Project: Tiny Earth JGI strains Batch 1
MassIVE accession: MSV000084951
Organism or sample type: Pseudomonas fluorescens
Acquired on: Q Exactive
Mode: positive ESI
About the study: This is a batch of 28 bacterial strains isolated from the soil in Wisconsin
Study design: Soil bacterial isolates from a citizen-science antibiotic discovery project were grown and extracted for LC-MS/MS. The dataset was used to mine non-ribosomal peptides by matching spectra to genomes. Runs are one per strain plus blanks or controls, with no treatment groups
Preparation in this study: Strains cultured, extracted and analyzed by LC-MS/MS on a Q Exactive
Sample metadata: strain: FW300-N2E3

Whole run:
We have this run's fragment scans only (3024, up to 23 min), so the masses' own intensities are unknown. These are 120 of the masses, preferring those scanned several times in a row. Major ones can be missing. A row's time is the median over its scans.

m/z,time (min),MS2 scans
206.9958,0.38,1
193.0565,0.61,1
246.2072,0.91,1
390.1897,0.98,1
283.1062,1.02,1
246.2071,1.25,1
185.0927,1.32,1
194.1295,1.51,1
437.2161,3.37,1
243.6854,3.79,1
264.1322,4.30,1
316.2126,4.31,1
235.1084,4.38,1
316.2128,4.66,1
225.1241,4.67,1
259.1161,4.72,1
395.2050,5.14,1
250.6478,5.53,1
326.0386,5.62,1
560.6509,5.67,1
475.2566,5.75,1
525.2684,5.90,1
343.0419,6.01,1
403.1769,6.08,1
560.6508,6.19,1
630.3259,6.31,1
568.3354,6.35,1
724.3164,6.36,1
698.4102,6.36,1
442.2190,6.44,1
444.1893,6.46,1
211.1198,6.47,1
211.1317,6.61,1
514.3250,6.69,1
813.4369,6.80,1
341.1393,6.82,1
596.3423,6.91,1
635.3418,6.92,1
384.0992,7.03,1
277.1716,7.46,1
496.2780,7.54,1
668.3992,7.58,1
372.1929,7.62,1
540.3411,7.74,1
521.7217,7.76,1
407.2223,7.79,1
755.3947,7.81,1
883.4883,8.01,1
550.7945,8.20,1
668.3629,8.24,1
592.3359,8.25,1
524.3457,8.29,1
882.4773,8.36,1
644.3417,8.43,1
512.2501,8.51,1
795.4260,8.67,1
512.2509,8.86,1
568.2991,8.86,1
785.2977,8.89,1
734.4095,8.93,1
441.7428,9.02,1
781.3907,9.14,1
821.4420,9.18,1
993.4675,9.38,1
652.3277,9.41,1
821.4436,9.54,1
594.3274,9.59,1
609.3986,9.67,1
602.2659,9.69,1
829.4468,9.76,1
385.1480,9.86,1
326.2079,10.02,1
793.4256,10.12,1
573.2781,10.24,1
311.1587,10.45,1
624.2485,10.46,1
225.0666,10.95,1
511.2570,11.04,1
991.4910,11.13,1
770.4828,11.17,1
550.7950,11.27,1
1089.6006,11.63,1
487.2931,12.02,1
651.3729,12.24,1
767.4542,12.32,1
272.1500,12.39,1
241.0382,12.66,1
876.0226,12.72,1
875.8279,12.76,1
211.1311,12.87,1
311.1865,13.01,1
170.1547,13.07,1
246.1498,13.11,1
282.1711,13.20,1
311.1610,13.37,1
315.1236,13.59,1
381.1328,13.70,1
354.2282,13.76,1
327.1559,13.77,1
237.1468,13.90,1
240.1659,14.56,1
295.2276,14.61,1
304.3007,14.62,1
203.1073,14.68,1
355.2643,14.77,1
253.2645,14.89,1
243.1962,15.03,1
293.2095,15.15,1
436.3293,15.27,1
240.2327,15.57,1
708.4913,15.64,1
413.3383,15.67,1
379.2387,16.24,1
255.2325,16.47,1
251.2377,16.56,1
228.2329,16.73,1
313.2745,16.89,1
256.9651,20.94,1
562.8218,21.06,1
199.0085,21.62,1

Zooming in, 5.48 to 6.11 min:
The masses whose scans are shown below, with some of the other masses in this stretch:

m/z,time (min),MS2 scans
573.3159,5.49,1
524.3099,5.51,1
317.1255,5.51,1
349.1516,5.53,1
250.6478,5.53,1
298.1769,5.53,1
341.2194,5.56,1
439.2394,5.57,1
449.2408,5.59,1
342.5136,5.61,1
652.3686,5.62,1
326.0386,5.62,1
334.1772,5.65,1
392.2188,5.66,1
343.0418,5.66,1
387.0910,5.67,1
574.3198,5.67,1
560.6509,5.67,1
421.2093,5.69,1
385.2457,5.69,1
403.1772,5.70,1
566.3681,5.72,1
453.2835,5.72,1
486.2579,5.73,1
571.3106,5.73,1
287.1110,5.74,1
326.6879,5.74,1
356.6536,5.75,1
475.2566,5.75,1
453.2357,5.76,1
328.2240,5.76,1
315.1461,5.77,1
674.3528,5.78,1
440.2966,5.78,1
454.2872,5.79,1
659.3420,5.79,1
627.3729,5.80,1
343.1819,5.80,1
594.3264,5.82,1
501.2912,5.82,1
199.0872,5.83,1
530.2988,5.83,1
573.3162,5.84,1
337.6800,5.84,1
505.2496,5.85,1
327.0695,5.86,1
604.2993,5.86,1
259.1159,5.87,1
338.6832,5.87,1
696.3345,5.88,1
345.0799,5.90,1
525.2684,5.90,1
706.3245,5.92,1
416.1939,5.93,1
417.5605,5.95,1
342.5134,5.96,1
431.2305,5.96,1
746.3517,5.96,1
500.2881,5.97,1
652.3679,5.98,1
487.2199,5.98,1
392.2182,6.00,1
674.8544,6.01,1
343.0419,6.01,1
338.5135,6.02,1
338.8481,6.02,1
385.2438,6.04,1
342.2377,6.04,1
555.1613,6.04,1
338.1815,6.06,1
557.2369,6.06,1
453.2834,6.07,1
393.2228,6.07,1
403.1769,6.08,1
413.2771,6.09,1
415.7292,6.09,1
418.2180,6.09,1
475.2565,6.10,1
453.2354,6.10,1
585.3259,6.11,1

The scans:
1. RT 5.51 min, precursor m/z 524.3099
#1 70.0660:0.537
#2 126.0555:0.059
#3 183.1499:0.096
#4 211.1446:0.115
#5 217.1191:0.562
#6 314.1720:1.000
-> Likely formula C25H41N5O7 ([M+H]+, ion C25H42N5O7+). Likely class: Polypeptides.
Peaks: 314.1720: C14H24N3O5+; 217.1191: C9H17N2O4+; 211.1446: C11H19N2O2+; 183.1499: C10H19N2O+; 126.0555: C6H8NO2+; 70.0660: C4H8N+
Ranked candidates for C25H41N5O7 [M+H]+: CCC(C)C(NC(=O)C1CCCN1)C(=O)N1CCCC1C(=O)N1CCCC1C(=O)NC(C(=O)O)C(C)O (in silico): 13%; something else: 87%

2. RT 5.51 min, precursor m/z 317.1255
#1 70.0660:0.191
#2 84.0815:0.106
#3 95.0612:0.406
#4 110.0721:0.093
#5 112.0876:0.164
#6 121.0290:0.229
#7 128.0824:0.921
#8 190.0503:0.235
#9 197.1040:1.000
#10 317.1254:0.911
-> Best ion formula, uncertain: C15H17N4O4+.
Peaks: 317.1254: C15H17N4O4+ (precursor); 197.1040: C8H13N4O2+; 190.0503: C10H8NO3+; 128.0824: C5H10N3O+; 121.0290: C7H5O2+; 112.0876: C5H10N3+; 110.0721: C5H8N3+; 95.0612: C5H7N2+; 84.0815: C5H10N+; 70.0660: C4H8N+

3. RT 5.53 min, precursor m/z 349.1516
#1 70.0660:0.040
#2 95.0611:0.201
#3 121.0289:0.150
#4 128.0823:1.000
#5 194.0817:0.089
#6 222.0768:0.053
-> Likely formula C16H20N4O5 ([M+H]+, ion C16H21N4O5+). Likely class: Carboxylic acids and derivatives.
Peaks: 222.0768: C11H12NO4+; 194.0817: C10H12NO3+; 128.0823: C5H10N3O+; 121.0289: C7H5O2+; 95.0611: C5H7N2+; 70.0660: C4H8N+
Ranked candidates for C16H20N4O5 [M+H]+: CC1OC(c2cccc(O)c2O)NC1C(=O)N(O)CCc1cnc[nH]1: 15%; CC(O)C(NC(=O)c1ccccc1O)C(=O)N(O)CCc1cnc[nH]1 (in silico): 9%; CC(O)C(NC(=O)c1ccc(O)cc1)C(=O)N(O)CCc1cnc[nH]1 (in silico): 3%; something else: 73%

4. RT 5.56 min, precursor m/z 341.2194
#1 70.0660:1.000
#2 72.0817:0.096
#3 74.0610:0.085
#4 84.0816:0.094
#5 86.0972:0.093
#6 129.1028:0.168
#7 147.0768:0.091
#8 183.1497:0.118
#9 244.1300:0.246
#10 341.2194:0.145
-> Likely formula C16H28N4O4 ([M+H]+, ion C16H29N4O4+).
Peaks: 341.2194: C16H29N4O4+ (precursor); 244.1300: C10H18N3O4+ (C6H11N lost); 183.1497: C10H19N2O+; 147.0768: C5H11N2O3+; 129.1028: C6H13N2O+; 86.0972: C5H12N+; 84.0816: C5H10N+; 74.0610: C3H8NO+; 72.0817: C4H10N+; 70.0660: C4H8N+

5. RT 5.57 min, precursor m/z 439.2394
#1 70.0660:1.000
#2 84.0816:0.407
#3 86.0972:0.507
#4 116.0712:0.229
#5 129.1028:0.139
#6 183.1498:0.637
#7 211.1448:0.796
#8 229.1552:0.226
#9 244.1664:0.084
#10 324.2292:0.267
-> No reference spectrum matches. Formula: undetermined. Small ions: 129.1028 C6H13N2O+, 116.0712 C5H10NO2+, 86.0972 C5H12N+, 84.0816 C5H10N+. Possible markers: 86.0972 (leucine or isoleucine immonium), 84.0816 (lysine or pipecolate immonium).

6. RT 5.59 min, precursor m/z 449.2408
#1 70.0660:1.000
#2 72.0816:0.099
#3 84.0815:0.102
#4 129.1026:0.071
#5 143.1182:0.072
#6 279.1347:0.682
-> Likely formula C22H32N4O6 ([M+H]+, ion C22H33N4O6+). Likely class: Polypeptides.
Peaks: 279.1347: C14H19N2O4+; 143.1182: C7H15N2O+; 129.1026: C6H13N2O+; 84.0815: C5H10N+; 72.0816: C4H10N+; 70.0660: C4H8N+
Ranked candidates for C22H32N4O6 [M+H]+: CCC(C)C(NC(=O)CN)C(=O)N1CCCC1C(=O)NC(Cc1ccc(O)cc1)C(=O)O (in silico): 9%; CC(C)CC(NC(=O)CN)C(=O)N1CCCC1C(=O)NC(Cc1ccc(O)cc1)C(=O)O (in silico): 3%; something else: 88%

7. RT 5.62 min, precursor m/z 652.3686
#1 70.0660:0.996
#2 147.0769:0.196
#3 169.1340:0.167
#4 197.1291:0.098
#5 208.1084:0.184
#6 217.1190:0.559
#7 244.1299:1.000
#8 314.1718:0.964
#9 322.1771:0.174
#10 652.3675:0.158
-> Likely formula C30H49N7O9 ([M+H]+, ion C30H50N7O9+). Likely class: Polypeptides.
Peaks: 652.3675: C30H50N7O9+ (precursor); 322.1771: C16H24N3O4+; 314.1718: C14H24N3O5+; 244.1299: C10H18N3O4+; 217.1190: C9H17N2O4+; 208.1084: C10H14N3O2+; 197.1291: C10H17N2O2+; 169.1340: C9H17N2O+; 147.0769: C5H11N2O3+; 70.0660: C4H8N+

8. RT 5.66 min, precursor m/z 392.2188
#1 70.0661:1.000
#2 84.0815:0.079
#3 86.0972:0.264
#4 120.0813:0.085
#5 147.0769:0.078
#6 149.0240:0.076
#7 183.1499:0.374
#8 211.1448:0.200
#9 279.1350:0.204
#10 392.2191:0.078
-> Likely formula C20H29N3O5 ([M+H]+, ion C20H30N3O5+). Likely class: Carboxylic acids and derivatives.
Peaks: 392.2191: C20H30N3O5+ (precursor); 279.1350: C14H19N2O4+; 211.1448: C11H19N2O2+; 183.1499: C10H19N2O+; 149.0240: C8H5O3+; 147.0769: C5H11N2O3+; 120.0813: C8H10N+; 86.0972: C5H12N+; 84.0815: C5H10N+; 70.0661: C4H8N+

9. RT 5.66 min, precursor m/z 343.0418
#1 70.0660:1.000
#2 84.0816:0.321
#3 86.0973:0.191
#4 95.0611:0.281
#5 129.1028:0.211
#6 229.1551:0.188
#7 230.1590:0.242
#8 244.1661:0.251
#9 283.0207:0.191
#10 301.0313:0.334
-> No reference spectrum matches. Formula: undetermined. Precursor loses C2H2O to 301.0313, C2H4O2 to 283.0207. Small ions: 129.1028 C6H13N2O+, 95.0611 C5H7N2+, 86.0973 C5H12N+, 84.0816 C5H10N+. Possible markers: 86.0973 (leucine or isoleucine immonium), 84.0816 (lysine or pipecolate immonium).

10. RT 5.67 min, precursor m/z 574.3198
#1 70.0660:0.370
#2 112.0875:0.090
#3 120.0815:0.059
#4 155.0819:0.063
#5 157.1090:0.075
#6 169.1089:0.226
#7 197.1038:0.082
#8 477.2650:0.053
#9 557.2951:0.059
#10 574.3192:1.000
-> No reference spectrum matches. Formula: undetermined. Precursor loses NH3 to 557.2951. Small ions: 169.1089 C7H13N4O+, 157.1090 C6H13N4O+, 155.0819 C7H11N2O2+, 120.0815 C8H10N+, 112.0875 C5H10N3+. Possible markers: 120.0815 (phenylalanine immonium).

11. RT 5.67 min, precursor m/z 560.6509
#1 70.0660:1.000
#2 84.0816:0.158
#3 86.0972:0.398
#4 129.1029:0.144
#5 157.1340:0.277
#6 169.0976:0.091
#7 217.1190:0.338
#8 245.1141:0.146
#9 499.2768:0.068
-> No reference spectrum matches. Formula: undetermined. Small ions: 169.0976 C8H13N2O2+, 157.1340 C8H17N2O+, 129.1029 C6H13N2O+, 86.0972 C5H12N+, 84.0816 C5H10N+. Possible markers: 86.0972 (leucine or isoleucine immonium), 84.0816 (lysine or pipecolate immonium).

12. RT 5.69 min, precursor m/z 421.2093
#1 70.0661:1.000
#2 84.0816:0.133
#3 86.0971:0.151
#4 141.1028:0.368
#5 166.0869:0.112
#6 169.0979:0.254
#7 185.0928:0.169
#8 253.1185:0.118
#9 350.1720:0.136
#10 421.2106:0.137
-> Likely formula C20H28N4O6 ([M+H]+, ion C20H29N4O6+). Likely class: Polypeptides.
Peaks: 421.2106: C20H29N4O6+ (precursor); 350.1720: C17H24N3O5+ (C3H5NO lost); 253.1185: C12H17N2O4+; 185.0928: C8H13N2O3+; 169.0979: C8H13N2O2+; 166.0869: C9H12NO2+; 141.1028: C7H13N2O+; 86.0971: C5H12N+; 84.0816: C5H10N+; 70.0661: C4H8N+
Ranked candidates for C20H28N4O6 [M+H]+: CC(N)C(=O)N1CCCC1C(=O)NC(CO)C(=O)NC(Cc1ccccc1)C(=O)O (in silico): 22%; something else: 78%

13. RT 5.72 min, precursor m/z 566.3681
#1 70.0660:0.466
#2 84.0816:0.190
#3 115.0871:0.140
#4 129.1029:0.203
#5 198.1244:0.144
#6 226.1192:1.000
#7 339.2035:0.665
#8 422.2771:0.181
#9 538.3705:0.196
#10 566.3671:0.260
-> Likely formula C27H47N7O6 ([M+H]+, ion C27H48N7O6+). Likely class: Carboxylic acids and derivatives.
Peaks: 566.3671: C27H48N7O6+ (precursor); 422.2771: C21H36N5O4+; 339.2035: C16H27N4O4+; 226.1192: C10H16N3O3+; 198.1244: C9H16N3O2+; 129.1029: C6H13N2O+; 115.0871: C5H11N2O+; 84.0816: C5H10N+; 70.0660: C4H8N+

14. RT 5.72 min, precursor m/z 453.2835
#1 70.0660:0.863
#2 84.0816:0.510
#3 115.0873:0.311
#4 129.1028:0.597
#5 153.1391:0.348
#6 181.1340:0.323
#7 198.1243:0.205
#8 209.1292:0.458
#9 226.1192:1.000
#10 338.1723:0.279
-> Likely formula C21H36N6O5 ([M+H]+, ion C21H37N6O5+). Likely class: Carboxylic acids and derivatives.
Peaks: 338.1723: C16H24N3O5+; 226.1192: C10H16N3O3+; 209.1292: C11H17N2O2+; 198.1243: C9H16N3O2+; 181.1340: C10H17N2O+; 153.1391: C9H17N2+; 129.1028: C6H13N2O+; 115.0873: C5H11N2O+; 84.0816: C5H10N+; 70.0660: C4H8N+

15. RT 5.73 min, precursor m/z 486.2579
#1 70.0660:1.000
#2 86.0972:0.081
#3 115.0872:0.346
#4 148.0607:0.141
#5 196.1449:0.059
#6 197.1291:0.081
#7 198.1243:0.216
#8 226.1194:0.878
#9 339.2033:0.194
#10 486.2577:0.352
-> Likely formula C21H35N5O8 ([M+H]+, ion C21H36N5O8+). Likely class: Polypeptides.
Peaks: 486.2577: C21H36N5O8+ (precursor); 226.1194: C10H16N3O3+; 198.1243: C9H16N3O2+; 197.1291: C10H17N2O2+; 196.1449: C10H18N3O+; 148.0607: C5H10NO4+; 115.0872: C5H11N2O+; 86.0972: C5H12N+; 70.0660: C4H8N+
Ranked candidates for C21H35N5O8 [M+H]+: CC(C)CC(NC(=O)C(CCC(N)=O)NC(=O)C1CCCN1)C(=O)NC(CCC(=O)O)C(=O)O (in silico): 8%; CCC(C)C(NC(=O)C(CCC(N)=O)NC(=O)C1CCCN1)C(=O)NC(CCC(=O)O)C(=O)O (in silico): 6%; something else: 86%

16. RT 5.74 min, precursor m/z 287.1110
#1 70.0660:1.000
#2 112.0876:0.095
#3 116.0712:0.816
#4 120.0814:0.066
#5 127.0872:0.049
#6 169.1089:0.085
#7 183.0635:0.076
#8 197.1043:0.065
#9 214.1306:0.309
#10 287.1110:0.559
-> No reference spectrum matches. Formula: undetermined. Small ions: 169.1089 C7H13N4O+, 120.0814 C8H10N+, 116.0712 C5H10NO2+, 112.0876 C5H10N3+.

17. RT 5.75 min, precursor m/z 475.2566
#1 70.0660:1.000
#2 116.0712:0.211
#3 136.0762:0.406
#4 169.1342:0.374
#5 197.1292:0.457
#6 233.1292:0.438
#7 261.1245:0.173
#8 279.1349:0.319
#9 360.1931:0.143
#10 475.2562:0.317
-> Likely formula C24H34N4O6 ([M+H]+, ion C24H35N4O6+). Likely class: Polypeptides.
Peaks: 475.2562: C24H35N4O6+ (precursor); 360.1931: C19H26N3O4+; 279.1349: C14H19N2O4+; 261.1245: C14H17N2O3+; 233.1292: C13H17N2O2+; 197.1292: C10H17N2O2+; 169.1342: C9H17N2O+; 136.0762: C8H10NO+; 116.0712: C5H10NO2+; 70.0660: C4H8N+
Ranked candidates for C24H34N4O6 [M+H]+: CC(C)C(N)C(=O)N1CCCC1C(=O)NC(Cc1ccc(O)cc1)C(=O)N1CCCC1C(=O)O (in silico): 22%; something else: 78%

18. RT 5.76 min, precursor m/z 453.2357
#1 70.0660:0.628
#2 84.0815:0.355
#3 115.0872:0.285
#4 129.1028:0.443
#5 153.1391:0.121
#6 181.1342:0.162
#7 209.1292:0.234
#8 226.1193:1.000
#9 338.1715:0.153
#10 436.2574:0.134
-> Likely formula C21H32N4O7 ([M+H]+, ion C21H33N4O7+). Likely class: Polypeptides. This scan alone may not settle the call.
Peaks: 338.1715: C16H24N3O5+; 226.1193: C10H16N3O3+; 209.1292: C11H17N2O2+; 181.1342: C10H17N2O+; 153.1391: C9H17N2+; 129.1028: C6H13N2O+; 115.0872: C5H11N2O+; 84.0815: C5H10N+; 70.0660: C4H8N+

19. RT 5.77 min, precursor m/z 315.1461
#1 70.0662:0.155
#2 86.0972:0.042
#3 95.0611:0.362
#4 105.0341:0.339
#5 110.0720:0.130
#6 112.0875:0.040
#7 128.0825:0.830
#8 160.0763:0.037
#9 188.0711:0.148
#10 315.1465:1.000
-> Best ion formula, uncertain: C16H19N4O3+.
Peaks: 315.1465: C16H19N4O3+ (precursor); 188.0711: C11H10NO2+; 160.0763: C10H10NO+; 128.0825: C5H10N3O+; 112.0875: C5H10N3+; 110.0720: C5H8N3+; 105.0341: C7H5O+; 95.0611: C5H7N2+; 86.0972: C5H12N+; 70.0662: C4H8N+

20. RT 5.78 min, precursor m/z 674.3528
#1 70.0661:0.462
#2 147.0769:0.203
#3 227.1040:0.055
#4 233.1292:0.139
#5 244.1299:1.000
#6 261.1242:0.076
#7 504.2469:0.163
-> Likely formula C32H47N7O9 ([M+H]+, ion C32H48N7O9+). Likely class: Carboxylic acids and derivatives.
Peaks: 504.2469: C24H34N5O7+; 261.1242: C14H17N2O3+; 244.1299: C10H18N3O4+; 233.1292: C13H17N2O2+; 147.0769: C5H11N2O3+; 70.0661: C4H8N+
Ranked candidates for C32H47N7O9 [M+H]+: CC(N)C(=O)NC(C(=O)N1CCCC1C(=O)NC(Cc1ccc(O)cc1)C(=O)N1CCCC1C(=O)NC(CCC(N)=O)C(=O)O)C(C)C: 53%; something else: 47%

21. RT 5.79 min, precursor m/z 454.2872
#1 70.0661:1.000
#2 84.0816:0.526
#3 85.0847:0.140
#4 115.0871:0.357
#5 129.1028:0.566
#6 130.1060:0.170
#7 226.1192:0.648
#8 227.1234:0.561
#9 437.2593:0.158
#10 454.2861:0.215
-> Likely formula C21H36N6O5 ([M+H]+, ion C21H37N6O5+). The selected precursor is its M+1 isotope peak.

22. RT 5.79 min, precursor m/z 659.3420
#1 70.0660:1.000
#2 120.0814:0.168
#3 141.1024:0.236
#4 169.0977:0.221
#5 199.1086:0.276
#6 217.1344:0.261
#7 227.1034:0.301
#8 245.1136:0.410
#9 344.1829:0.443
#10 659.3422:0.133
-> Likely formula C32H46N6O9 ([M+H]+, ion C32H47N6O9+). Likely class: Carboxylic acids and derivatives.
Peaks: 659.3422: C32H47N6O9+ (precursor); 344.1829: C15H26N3O6+; 245.1136: C10H17N2O5+; 227.1034: C10H15N2O4+; 217.1344: C13H17N2O+; 199.1086: C9H15N2O3+; 169.0977: C8H13N2O2+; 141.1024: C7H13N2O+; 120.0814: C8H10N+; 70.0660: C4H8N+
Ranked candidates for C32H46N6O9 [M+H]+: CC(N)C(=O)N1CCCC1C(=O)NC(Cc1ccccc1)C(=O)N1CCCC1C(=O)NC(CCC(=O)O)C(=O)NC(C(=O)O)C(C)C (in silico): 24%; something else: 76%

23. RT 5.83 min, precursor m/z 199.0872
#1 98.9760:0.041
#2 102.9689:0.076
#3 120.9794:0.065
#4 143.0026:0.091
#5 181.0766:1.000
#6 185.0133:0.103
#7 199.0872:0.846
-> Likely formula C12H10N2O ([M+H]+, ion C12H11N2O+).
Peaks: 199.0872: C12H11N2O+ (precursor); 181.0766: C12H9N2+ (H2O lost)

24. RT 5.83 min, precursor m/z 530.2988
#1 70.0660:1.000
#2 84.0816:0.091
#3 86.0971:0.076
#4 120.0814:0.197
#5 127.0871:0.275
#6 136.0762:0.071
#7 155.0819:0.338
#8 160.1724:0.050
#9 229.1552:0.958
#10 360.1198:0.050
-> Likely formula C27H39N5O6 ([M+H]+, ion C27H40N5O6+). Likely class: Polypeptides.
Peaks: 360.1198: C17H18N3O6+; 229.1552: C11H21N2O3+; 155.0819: C7H11N2O2+; 136.0762: C8H10NO+; 127.0871: C6H11N2O+; 120.0814: C8H10N+; 86.0971: C5H12N+; 84.0816: C5H10N+; 70.0660: C4H8N+
Ranked candidates for C27H39N5O6 [M+H]+: CCC(C)C(NC(=O)C1CCCN1C(=O)C(Cc1ccccc1)NC(=O)C1CCCN1C(=O)CN)C(=O)O: 49%; CC(C)CC(NC(=O)C1CCCN1C(=O)C(Cc1ccccc1)NC(=O)C1CCCN1C(=O)CN)C(=O)O: 21%; something else: 30%

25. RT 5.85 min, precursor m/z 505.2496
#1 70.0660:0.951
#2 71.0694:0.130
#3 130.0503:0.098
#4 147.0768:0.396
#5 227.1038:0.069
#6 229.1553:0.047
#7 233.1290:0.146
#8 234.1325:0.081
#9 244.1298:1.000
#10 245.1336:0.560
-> Ion formula C24H34N5O7+; adduct and structure open. Likely class: Polypeptides. The selected precursor is its M+1 isotope peak.

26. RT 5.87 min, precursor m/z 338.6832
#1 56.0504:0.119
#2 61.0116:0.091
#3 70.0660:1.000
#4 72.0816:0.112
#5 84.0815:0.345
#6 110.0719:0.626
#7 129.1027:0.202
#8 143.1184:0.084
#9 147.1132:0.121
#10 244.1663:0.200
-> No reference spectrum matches. Formula: undetermined. Small ions: 129.1027 C6H13N2O+, 110.0719 C5H8N3+, 84.0815 C5H10N+. Possible markers: 110.0719 (histidine immonium), 84.0815 (lysine or pipecolate immonium).

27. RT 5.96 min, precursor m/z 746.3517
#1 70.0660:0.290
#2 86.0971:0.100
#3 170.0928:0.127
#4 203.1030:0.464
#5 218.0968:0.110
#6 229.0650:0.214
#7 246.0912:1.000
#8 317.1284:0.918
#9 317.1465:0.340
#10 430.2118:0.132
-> Best ion formula, uncertain: C30H52N9O11S+.
Peaks: 430.2118: C17H36NO9S+; 203.1030: C8H15N2O4+; 170.0928: C7H12N3O2+; 86.0971: C5H12N+; 70.0660: C4H8N+

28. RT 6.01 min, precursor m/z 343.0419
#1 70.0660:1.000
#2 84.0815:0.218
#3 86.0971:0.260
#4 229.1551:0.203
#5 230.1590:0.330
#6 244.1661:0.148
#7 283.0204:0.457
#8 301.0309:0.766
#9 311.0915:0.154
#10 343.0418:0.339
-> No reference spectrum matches. Formula: undetermined. Precursor loses C2H2O to 301.0309, C2H4O2 to 283.0204. Small ions: 86.0971 C5H12N+, 84.0815 C5H10N+. Possible markers: 86.0971 (leucine or isoleucine immonium), 84.0815 (lysine or pipecolate immonium).

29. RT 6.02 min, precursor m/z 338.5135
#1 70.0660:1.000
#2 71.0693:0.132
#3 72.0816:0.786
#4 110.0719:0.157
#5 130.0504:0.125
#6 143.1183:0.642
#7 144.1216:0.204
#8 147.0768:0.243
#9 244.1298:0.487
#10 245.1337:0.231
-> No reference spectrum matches. Formula: undetermined. Small ions: 130.0504 C5H8NO3+, 110.0719 C5H8N3+. Possible markers: 110.0719 (histidine immonium).

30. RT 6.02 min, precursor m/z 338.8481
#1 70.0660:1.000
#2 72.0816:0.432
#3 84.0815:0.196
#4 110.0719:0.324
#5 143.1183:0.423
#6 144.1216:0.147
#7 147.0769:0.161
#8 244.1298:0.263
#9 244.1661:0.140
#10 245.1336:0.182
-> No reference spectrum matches. Formula: undetermined. Small ions: 110.0719 C5H8N3+, 84.0815 C5H10N+. Possible markers: 110.0719 (histidine immonium), 84.0815 (lysine or pipecolate immonium).

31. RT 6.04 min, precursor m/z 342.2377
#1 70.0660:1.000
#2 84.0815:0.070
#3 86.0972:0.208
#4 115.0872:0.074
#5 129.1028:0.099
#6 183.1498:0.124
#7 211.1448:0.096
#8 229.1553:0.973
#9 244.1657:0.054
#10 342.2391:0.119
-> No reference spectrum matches. Formula: undetermined. Small ions: 129.1028 C6H13N2O+, 115.0872 C5H11N2O+, 86.0972 C5H12N+, 84.0815 C5H10N+. Possible markers: 86.0972 (leucine or isoleucine immonium).

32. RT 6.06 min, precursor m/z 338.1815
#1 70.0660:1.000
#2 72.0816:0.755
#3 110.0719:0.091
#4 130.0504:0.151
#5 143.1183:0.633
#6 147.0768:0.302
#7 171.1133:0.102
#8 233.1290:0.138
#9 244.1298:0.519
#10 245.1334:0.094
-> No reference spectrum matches. Formula: undetermined. Small ions: 171.1133 C8H15N2O2+, 147.0768 C5H11N2O3+, 143.1183 C7H15N2O+, 130.0504 C5H8NO3+, 110.0719 C5H8N3+.

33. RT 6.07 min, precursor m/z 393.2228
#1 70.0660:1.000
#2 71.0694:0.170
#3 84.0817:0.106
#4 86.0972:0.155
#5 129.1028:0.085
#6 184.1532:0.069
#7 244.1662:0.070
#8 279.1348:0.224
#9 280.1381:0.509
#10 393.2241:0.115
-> Tentatively Ile-Pro-Tyr, CCC(C)C(N)C(=O)N1CCCC1C(=O)NC(Cc1ccc(O)cc1)C(=O)O or a related isomer (C20H29N3O5, [M+H]+). The selected precursor is its M+1 isotope peak.

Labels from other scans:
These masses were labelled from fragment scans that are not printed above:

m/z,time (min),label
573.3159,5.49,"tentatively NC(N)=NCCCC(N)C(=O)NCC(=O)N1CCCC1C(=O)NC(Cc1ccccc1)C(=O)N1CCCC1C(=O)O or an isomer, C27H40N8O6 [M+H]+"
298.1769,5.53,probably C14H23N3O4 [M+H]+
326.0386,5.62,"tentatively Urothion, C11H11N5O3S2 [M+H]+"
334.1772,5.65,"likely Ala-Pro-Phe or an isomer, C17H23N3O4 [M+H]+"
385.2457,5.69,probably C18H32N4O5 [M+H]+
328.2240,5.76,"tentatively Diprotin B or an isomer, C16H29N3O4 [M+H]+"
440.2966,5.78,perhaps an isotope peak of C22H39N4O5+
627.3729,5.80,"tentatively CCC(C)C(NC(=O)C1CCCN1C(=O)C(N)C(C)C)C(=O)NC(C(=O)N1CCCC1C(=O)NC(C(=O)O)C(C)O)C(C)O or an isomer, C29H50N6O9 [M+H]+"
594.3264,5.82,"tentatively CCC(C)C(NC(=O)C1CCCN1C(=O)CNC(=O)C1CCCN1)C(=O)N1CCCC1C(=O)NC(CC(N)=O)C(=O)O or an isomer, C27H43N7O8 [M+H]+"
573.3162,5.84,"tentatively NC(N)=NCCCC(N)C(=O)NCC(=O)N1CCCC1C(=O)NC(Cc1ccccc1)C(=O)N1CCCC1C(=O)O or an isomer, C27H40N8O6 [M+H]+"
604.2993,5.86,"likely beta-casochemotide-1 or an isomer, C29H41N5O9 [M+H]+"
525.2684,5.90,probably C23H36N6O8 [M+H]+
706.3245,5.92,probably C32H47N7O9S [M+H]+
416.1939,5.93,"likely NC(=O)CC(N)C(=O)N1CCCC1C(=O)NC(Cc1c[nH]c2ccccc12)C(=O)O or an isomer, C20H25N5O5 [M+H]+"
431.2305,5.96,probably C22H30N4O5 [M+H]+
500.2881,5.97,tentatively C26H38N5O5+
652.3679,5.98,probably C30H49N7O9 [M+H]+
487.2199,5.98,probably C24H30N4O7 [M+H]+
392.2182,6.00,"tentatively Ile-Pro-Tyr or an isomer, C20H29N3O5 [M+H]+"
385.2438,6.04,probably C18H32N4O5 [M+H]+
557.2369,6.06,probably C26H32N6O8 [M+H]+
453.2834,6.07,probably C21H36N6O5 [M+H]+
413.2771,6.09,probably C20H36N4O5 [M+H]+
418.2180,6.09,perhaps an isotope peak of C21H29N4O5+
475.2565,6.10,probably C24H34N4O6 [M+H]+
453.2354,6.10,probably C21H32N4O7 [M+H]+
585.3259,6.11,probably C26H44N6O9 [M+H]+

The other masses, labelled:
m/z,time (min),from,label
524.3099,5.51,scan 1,probably C25H41N5O7 [M+H]+
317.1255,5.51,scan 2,tentatively C15H17N4O4+
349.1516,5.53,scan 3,probably C16H20N4O5 [M+H]+
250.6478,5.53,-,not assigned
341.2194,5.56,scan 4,probably C16H28N4O4 [M+H]+
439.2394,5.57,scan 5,not assigned
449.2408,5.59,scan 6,probably C22H32N4O6 [M+H]+
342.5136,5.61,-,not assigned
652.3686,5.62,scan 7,probably C30H49N7O9 [M+H]+
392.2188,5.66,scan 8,probably C20H29N3O5 [M+H]+
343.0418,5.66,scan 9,not assigned
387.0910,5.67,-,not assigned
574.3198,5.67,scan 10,not assigned
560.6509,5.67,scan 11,not assigned
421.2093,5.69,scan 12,probably C20H28N4O6 [M+H]+
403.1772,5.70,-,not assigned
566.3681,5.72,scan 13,probably C27H47N7O6 [M+H]+
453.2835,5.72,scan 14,probably C21H36N6O5 [M+H]+
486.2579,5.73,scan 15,probably C21H35N5O8 [M+H]+
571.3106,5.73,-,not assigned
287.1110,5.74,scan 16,not assigned
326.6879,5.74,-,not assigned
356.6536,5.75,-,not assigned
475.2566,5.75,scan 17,probably C24H34N4O6 [M+H]+
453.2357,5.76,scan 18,probably C21H32N4O7 [M+H]+
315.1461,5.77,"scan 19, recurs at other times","tentatively C16H19N4O3+ (perhaps background, or a peak's tail)"
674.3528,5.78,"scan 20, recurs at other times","probably C32H47N7O9 [M+H]+ (perhaps background, or a peak's tail)"
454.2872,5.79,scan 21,perhaps an isotope peak of C21H37N6O5+
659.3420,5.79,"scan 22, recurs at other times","probably C32H46N6O9 [M+H]+ (perhaps background, or a peak's tail)"
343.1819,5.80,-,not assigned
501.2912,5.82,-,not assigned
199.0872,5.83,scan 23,probably C12H10N2O [M+H]+
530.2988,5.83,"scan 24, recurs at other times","probably C27H39N5O6 [M+H]+ (perhaps background, or a peak's tail)"
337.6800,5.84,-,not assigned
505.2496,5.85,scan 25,perhaps an isotope peak of C24H34N5O7+
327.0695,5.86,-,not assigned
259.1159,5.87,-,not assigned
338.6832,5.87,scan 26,not assigned
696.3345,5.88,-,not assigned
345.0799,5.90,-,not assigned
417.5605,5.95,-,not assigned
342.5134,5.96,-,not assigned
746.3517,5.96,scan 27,tentatively C30H52N9O11S+
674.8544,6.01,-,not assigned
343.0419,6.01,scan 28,not assigned
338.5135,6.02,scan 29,not assigned
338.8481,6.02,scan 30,not assigned
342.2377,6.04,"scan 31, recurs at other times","not assigned (perhaps background, or a peak's tail)"
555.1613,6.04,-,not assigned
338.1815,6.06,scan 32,not assigned
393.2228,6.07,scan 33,perhaps an isotope peak of C20H30N3O5+
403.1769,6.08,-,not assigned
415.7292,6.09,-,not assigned